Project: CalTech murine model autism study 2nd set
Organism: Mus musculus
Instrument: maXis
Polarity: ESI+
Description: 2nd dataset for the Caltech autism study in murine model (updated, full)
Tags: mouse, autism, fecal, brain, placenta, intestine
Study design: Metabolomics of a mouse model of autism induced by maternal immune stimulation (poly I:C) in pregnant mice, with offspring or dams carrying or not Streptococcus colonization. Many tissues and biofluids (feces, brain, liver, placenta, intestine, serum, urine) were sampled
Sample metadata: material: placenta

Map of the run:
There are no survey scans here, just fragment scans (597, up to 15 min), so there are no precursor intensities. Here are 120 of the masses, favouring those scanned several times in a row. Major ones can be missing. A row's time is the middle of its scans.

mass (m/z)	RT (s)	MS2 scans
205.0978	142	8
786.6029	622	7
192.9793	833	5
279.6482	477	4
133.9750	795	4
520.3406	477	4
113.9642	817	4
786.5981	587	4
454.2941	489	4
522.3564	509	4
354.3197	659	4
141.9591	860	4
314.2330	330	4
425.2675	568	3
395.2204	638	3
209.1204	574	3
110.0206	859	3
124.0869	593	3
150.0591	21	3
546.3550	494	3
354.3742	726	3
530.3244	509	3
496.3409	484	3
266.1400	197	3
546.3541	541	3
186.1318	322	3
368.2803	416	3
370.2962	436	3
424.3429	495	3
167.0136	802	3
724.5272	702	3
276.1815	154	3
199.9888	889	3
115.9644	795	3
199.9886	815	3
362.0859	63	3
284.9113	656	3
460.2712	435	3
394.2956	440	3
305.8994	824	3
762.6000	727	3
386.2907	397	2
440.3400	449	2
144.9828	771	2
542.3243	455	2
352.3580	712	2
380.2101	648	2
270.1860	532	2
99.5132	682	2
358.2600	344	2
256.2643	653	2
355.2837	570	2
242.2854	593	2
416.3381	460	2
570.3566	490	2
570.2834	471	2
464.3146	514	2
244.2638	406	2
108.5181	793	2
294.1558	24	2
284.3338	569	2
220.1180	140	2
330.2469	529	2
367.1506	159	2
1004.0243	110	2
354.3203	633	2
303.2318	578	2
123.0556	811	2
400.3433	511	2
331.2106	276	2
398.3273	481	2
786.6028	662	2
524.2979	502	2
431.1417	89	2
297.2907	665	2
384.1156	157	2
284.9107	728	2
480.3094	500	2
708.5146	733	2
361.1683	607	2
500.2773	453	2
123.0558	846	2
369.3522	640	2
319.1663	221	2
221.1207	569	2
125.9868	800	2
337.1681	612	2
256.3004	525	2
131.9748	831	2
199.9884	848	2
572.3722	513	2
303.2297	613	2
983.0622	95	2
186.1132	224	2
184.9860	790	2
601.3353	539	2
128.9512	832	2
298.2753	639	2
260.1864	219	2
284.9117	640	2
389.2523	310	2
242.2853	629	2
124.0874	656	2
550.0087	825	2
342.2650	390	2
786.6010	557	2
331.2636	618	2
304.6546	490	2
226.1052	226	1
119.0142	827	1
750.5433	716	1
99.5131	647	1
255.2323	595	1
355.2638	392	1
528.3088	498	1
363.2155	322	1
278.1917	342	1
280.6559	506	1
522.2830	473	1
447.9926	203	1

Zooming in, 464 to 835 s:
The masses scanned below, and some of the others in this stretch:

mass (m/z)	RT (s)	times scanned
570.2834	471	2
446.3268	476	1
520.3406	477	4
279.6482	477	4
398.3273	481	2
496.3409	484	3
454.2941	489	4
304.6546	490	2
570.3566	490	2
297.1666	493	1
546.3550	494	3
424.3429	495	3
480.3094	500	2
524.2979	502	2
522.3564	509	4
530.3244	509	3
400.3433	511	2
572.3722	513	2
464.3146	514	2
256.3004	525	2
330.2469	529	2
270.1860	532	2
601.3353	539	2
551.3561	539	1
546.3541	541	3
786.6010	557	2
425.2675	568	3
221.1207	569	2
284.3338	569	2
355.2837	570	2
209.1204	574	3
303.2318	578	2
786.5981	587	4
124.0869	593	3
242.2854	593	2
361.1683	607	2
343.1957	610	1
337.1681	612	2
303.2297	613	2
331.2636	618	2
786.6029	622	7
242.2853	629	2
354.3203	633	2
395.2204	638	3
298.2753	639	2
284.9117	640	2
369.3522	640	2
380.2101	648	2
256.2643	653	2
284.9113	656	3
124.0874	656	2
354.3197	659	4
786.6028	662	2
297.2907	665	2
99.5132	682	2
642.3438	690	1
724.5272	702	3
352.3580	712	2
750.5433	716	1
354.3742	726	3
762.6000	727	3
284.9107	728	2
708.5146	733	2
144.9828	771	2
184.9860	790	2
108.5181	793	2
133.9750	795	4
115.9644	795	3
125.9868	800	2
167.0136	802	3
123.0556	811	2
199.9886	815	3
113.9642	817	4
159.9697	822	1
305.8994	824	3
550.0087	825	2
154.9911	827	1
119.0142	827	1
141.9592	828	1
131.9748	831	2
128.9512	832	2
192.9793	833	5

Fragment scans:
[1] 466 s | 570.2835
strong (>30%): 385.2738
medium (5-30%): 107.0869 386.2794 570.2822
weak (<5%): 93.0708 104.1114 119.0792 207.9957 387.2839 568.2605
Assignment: Ion formula C28H45NO9P+; adduct and structure open. Estimated probability 0.94. Class: Glycerophospholipids.

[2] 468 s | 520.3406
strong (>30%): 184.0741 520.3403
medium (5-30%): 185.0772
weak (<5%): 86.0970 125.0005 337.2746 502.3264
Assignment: Probably LPC 18:2, C26H50NO7P, as [M+H]+. Estimated probability 0.84.
Peak formulas, by exact mass: m/z 125.0005 C2H6O4P+; m/z 184.0741 C5H15NO4P+; m/z 520.3403 C26H51NO7P+ precursor

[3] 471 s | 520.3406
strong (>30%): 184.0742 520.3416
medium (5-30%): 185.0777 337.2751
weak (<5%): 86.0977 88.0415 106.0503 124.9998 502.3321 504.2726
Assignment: Probably LPC 18:2, C26H50NO7P, as [M+H]+. Estimated probability 0.84.
Peak formulas, by exact mass: m/z 124.9998 C2H6O4P+; m/z 184.0742 C5H15NO4P+; m/z 337.2751 C21H37O3+; m/z 520.3416 C26H51NO7P+ precursor

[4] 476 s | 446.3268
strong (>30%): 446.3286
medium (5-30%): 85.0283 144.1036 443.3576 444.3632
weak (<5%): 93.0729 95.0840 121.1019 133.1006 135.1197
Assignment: Ion formula C27H44NO4+; adduct and structure open.

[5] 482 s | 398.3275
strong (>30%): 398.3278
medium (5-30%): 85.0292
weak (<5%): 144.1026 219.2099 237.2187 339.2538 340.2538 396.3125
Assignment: Fragments are those of a acylcarnitine. Mass fits CAR 16:1, C23H43NO4, as [M+H]+. Double-bond position and branching are not determined.
Peak formulas, by exact mass: m/z 85.0292 C4H5O2+; m/z 144.1026 C7H14NO2+; m/z 339.2538 C20H35O4+ (loss of C3H9N); m/z 398.3278 C23H44NO4+ precursor

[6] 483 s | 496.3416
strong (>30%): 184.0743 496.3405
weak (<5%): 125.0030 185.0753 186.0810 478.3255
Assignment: Ion formula C24H51NO7P+; adduct and structure open. Estimated probability 0.99. Class: Glycerophospholipids.
Peak formulas, by exact mass: m/z 184.0743 C5H15NO4P+; m/z 496.3405 C24H51NO7P+ precursor

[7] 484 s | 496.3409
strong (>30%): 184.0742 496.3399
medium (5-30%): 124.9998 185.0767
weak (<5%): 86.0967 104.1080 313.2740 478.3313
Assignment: Ion formula C24H51NO7P+; adduct and structure open. Estimated probability 0.99. Class: Glycerophospholipids.
Peak formulas, by exact mass: m/z 124.9998 C2H6O4P+; m/z 184.0742 C5H15NO4P+; m/z 496.3399 C24H51NO7P+ precursor

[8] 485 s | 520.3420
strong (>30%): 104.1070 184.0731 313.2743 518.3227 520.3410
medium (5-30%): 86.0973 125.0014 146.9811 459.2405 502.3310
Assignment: Tentatively the lipid LPC 18:2 (C26H50NO7P, [M+H]+). Estimated probability 0.62.
Peak formulas, by exact mass: m/z 86.0973 C5H12N+; m/z 104.1070 C5H14NO+; m/z 184.0731 C5H15NO4P+; m/z 313.2743 C19H37O3+; m/z 502.3310 C26H49NO6P+ (loss of H2O); m/z 520.3410 C26H51NO7P+ precursor

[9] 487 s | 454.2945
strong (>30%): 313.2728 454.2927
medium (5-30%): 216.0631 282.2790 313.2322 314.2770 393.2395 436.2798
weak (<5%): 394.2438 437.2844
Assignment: LPE 16:0, C21H44NO7P, [M+H]+; lysophosphatidylethanolamine by its class-specific fragments.
Peak formulas, by exact mass: m/z 216.0631 C5H15NO6P+; m/z 282.2790 C18H36NO+; m/z 313.2728 C19H37O3+; m/z 393.2395 C19H38O6P+ (loss of C2H7NO); m/z 454.2927 C21H45NO7P+ precursor

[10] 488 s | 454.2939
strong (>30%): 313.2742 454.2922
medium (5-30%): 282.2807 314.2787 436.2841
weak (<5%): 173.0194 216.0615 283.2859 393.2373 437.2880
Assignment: Fragments are those of a lysophosphatidylethanolamine. Mass fits LPE 16:0, C21H44NO7P, as [M+H]+. The spectrum gives chain length, not branching or attachment site.
Peak formulas, by exact mass: m/z 282.2807 C18H36NO+; m/z 313.2742 C19H37O3+; m/z 436.2841 C21H43NO6P+ (loss of H2O); m/z 454.2922 C21H45NO7P+ precursor

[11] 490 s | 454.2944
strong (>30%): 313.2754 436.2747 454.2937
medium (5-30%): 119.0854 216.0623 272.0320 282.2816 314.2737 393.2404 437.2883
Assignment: [M+H]+ of LPE 16:0, C21H44NO7P (rule-based lipid annotation).
Peak formulas, by exact mass: m/z 119.0854 C9H11+; m/z 313.2754 C19H37O3+; m/z 393.2404 C19H38O6P+ (loss of C2H7NO); m/z 454.2937 C21H45NO7P+ precursor

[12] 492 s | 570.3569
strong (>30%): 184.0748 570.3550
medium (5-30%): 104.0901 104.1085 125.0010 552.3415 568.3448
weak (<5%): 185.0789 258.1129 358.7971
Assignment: Fragments are those of a lysophosphatidylcholine. Mass fits LPC 22:5, C30H52NO7P, as [M+H]+.
Peak formulas, by exact mass: m/z 125.0010 C2H6O4P+; m/z 570.3550 C30H53NO7P+ precursor

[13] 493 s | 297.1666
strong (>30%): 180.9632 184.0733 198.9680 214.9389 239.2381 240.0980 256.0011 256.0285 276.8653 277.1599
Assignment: Neutral losses: HF to 277.1599.

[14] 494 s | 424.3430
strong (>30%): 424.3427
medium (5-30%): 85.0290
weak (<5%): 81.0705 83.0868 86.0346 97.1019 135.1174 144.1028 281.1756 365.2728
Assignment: Ion formula C25H46NO4+; adduct and structure open. Estimated probability 1.00. Class: Fatty Acyls.
Peak formulas, by exact mass: m/z 81.0705 C6H9+; m/z 85.0290 C4H5O2+; m/z 97.1019 C7H13+; m/z 135.1174 C10H15+; m/z 144.1028 C7H14NO2+; m/z 281.1756 C16H25O4+; m/z 424.3427 C25H46NO4+ precursor

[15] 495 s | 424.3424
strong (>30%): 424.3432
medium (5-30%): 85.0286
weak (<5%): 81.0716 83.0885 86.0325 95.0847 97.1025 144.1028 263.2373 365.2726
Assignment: Ion formula C25H46NO4+; adduct and structure open. This scan alone may not settle the call. Estimated probability 0.92.
Peak formulas, by exact mass: m/z 85.0286 C4H5O2+; m/z 95.0847 C7H11+; m/z 144.1028 C7H14NO2+; m/z 263.2373 C18H31O+; m/z 424.3432 C25H46NO4+ precursor

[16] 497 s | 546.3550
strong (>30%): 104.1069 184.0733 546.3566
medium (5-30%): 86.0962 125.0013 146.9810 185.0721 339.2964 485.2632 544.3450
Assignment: Tentatively the lipid LPC 20:3 (C28H52NO7P, [M+H]+). Estimated probability 0.64.
Peak formulas, by exact mass: m/z 86.0962 C5H12N+; m/z 104.1069 C5H14NO+; m/z 184.0733 C5H15NO4P+; m/z 546.3566 C28H53NO7P+ precursor

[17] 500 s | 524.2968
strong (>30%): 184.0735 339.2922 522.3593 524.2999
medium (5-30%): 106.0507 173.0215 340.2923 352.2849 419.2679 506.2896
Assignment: Ion formula C24H47NO9P+; adduct and structure open. This scan alone may not settle the call.

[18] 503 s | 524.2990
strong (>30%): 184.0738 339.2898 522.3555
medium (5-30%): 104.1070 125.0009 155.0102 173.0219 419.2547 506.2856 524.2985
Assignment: Ion formula C24H47NO9P+; adduct and structure open. Estimated probability 1.00.
Peak formulas, by exact mass: m/z 104.1070 C5H14NO+; m/z 125.0009 C2H6O4P+; m/z 155.0102 C3H8O5P+; m/z 173.0219 C3H10O6P+; m/z 184.0738 C5H15NO4P+; m/z 339.2898 C21H39O3+; m/z 419.2547 C21H40O6P+; m/z 524.2985 C24H47NO9P+ precursor

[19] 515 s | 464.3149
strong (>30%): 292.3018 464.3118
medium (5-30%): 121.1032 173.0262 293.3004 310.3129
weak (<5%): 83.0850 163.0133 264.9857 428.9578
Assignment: Probably LPE O-18:2, C23H46NO6P, as [M+H]+.

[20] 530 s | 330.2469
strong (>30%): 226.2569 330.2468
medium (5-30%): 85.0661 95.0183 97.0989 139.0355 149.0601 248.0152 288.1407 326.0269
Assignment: Tentative composition C18H36NO2S+. This scan alone may not settle the call.

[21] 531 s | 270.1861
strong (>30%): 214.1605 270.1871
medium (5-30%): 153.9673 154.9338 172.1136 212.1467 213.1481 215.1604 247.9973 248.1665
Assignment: Ion formula C18H24NO+; adduct and structure open. This scan alone may not settle the call.

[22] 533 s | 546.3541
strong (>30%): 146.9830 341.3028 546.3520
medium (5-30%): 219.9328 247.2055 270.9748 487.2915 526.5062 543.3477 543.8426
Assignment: Tentatively the lipid LPC 18:0 or its isomer PC O-18:0 (C26H54NO7P, [M+Na]+).

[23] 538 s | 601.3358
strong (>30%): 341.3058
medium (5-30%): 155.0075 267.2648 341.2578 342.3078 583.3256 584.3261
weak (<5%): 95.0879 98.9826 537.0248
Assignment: Probably LPI 18:0, C27H53O12P, as [M+H]+. This scan alone may not settle the call. Estimated probability 0.75.
Peak formulas, by exact mass: m/z 341.3058 C21H41O3+; m/z 583.3256 C27H52O11P+ (loss of H2O)

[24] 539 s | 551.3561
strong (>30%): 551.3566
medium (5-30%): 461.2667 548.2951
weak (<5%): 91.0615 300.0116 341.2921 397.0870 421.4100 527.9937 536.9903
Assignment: Tentative composition C29H52NaO8+. Another ion of the same compound would help confirm this.

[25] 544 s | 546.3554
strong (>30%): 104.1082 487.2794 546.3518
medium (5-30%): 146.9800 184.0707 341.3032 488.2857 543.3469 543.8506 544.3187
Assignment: Probably LPC 18:0, C26H54NO7P, as [M+Na]+.

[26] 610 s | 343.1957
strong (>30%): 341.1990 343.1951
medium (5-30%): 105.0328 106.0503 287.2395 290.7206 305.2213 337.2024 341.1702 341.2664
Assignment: Fragments with one fitting formula: 106.0503 C3H8NO3+.

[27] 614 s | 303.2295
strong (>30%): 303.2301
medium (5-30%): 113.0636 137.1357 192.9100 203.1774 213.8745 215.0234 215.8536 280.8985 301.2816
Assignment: Ion formula C18H32NaO2+; adduct and structure open. Another ion of the same compound would help confirm this.

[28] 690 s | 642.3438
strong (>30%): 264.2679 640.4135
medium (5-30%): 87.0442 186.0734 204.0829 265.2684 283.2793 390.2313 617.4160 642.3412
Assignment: Fragments with one fitting formula: 87.0442 C4H7O2+.

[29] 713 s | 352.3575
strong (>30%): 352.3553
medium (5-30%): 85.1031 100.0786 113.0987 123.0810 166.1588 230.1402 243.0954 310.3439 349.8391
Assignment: Fragments with one fitting formula: 166.1588 C11H20N+, 123.0810 C8H11O+.

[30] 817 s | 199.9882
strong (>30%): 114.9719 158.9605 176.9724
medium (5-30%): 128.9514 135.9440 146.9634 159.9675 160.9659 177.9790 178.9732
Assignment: Reads as inorganic or metal-containing ion. Estimated probability 0.80.

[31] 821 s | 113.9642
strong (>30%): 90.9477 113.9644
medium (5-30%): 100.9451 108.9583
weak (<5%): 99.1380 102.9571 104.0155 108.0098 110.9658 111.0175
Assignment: Reads as inorganic or metal-containing ion. Estimated probability 0.80.

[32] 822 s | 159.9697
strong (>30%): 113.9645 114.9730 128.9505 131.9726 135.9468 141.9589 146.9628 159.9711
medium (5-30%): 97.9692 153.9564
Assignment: Reads as inorganic or metal-containing ion. Estimated probability 0.80.

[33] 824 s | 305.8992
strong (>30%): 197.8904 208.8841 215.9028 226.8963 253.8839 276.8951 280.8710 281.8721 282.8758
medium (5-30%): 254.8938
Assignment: Reads as inorganic or metal-containing ion. Estimated probability 0.65.

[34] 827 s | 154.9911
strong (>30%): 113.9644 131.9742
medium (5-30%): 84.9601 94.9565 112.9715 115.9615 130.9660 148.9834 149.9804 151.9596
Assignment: Reads as inorganic or metal-containing ion. Estimated probability 0.65.

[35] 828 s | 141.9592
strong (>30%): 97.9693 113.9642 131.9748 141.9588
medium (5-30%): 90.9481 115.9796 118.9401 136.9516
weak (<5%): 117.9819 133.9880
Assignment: Reads as inorganic or metal-containing ion. Estimated probability 0.80.

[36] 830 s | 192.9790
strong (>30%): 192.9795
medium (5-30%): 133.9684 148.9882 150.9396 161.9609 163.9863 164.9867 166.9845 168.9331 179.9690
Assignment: Reads as inorganic or metal-containing ion. Estimated probability 0.65.

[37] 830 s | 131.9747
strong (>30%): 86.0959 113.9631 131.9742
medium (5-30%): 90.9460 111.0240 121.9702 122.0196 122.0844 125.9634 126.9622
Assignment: Reads as iron adduct ion (FeC2H6NO2+). This scan alone may not settle the call. Estimated probability 0.93.

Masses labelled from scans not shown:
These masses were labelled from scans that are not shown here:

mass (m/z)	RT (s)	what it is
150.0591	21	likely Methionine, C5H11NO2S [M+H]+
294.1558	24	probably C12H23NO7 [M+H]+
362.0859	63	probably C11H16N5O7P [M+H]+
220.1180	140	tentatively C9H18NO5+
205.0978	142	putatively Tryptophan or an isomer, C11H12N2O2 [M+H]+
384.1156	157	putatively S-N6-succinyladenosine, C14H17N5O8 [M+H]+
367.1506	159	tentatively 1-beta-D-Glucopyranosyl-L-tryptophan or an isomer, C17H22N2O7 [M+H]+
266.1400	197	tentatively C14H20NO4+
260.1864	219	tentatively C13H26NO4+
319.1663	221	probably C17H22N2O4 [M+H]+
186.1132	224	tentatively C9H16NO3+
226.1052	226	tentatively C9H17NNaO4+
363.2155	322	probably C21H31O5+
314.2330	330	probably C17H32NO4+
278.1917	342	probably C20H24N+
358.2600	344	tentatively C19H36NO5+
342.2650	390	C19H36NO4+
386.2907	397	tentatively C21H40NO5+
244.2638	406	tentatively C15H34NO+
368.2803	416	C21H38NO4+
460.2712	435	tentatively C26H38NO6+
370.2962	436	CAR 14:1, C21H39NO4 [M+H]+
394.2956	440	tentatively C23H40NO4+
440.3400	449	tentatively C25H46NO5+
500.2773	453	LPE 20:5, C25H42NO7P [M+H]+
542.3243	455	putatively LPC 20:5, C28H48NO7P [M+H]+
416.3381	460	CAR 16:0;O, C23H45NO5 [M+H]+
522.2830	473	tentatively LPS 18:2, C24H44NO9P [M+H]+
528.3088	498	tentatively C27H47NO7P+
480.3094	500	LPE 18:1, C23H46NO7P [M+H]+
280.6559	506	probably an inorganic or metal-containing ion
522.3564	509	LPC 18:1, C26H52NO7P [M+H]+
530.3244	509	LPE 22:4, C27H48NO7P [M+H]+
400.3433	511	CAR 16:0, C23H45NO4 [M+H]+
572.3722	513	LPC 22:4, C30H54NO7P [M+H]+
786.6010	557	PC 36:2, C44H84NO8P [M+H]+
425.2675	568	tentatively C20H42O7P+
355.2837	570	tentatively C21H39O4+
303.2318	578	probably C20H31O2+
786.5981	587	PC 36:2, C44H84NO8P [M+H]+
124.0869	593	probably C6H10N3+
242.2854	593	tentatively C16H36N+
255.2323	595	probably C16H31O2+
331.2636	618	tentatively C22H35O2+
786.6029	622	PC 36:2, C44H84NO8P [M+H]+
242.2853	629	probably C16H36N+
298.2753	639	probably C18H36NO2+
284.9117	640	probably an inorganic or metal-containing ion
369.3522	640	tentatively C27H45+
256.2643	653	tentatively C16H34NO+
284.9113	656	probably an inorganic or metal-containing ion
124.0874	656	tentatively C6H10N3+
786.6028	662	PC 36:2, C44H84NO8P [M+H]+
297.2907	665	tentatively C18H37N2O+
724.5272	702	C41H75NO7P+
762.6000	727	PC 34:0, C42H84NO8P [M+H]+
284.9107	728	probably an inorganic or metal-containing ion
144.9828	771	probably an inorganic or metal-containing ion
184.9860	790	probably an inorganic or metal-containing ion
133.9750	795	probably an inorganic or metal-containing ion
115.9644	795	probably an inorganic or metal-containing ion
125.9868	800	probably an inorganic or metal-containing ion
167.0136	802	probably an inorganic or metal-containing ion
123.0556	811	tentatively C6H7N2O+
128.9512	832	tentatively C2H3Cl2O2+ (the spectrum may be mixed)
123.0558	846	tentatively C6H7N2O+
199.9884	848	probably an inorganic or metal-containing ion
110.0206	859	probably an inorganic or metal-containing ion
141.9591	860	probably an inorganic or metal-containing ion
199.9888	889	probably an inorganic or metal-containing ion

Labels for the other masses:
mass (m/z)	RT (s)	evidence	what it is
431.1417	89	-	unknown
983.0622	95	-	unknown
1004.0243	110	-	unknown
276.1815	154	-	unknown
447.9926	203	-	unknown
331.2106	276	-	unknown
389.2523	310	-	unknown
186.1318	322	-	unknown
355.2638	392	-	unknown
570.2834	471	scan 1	C28H45NO9P+
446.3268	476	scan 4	probably C27H44NO4+
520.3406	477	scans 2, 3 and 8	likely LPC 18:2, C26H50NO7P [M+H]+
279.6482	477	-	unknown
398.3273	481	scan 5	CAR 16:1, C23H43NO4 [M+H]+
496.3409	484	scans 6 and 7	C24H51NO7P+
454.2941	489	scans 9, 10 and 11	LPE 16:0, C21H44NO7P [M+H]+
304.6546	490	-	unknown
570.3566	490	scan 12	LPC 22:5, C30H52NO7P [M+H]+
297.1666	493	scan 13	unknown
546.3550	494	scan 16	tentatively LPC 20:3, C28H52NO7P [M+H]+
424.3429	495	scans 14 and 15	C25H46NO4+
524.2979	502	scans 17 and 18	probably C24H47NO9P+
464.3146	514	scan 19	likely LPE O-18:2, C23H46NO6P [M+H]+
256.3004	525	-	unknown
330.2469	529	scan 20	tentatively C18H36NO2S+
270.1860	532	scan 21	probably C18H24NO+
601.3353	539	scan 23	likely LPI 18:0, C27H53O12P [M+H]+
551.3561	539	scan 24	tentatively C29H52NaO8+
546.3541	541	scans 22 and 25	likely LPC 18:0, C26H54NO7P [M+Na]+
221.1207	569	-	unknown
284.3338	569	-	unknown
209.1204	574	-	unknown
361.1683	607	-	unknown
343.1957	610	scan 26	unknown
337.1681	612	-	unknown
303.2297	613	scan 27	probably C18H32NaO2+
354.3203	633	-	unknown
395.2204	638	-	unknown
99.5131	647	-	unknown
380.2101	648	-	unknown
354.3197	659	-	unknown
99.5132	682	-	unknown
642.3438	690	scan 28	unknown
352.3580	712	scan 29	unknown
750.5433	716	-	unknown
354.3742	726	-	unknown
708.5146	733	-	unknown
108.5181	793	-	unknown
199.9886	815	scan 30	probably an inorganic or metal-containing ion
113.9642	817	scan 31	probably an inorganic or metal-containing ion
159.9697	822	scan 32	probably an inorganic or metal-containing ion
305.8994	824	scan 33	probably an inorganic or metal-containing ion
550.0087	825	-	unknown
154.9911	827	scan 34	probably an inorganic or metal-containing ion
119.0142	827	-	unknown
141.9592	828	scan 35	probably an inorganic or metal-containing ion
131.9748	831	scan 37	probably an iron adduct ion
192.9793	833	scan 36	probably an inorganic or metal-containing ion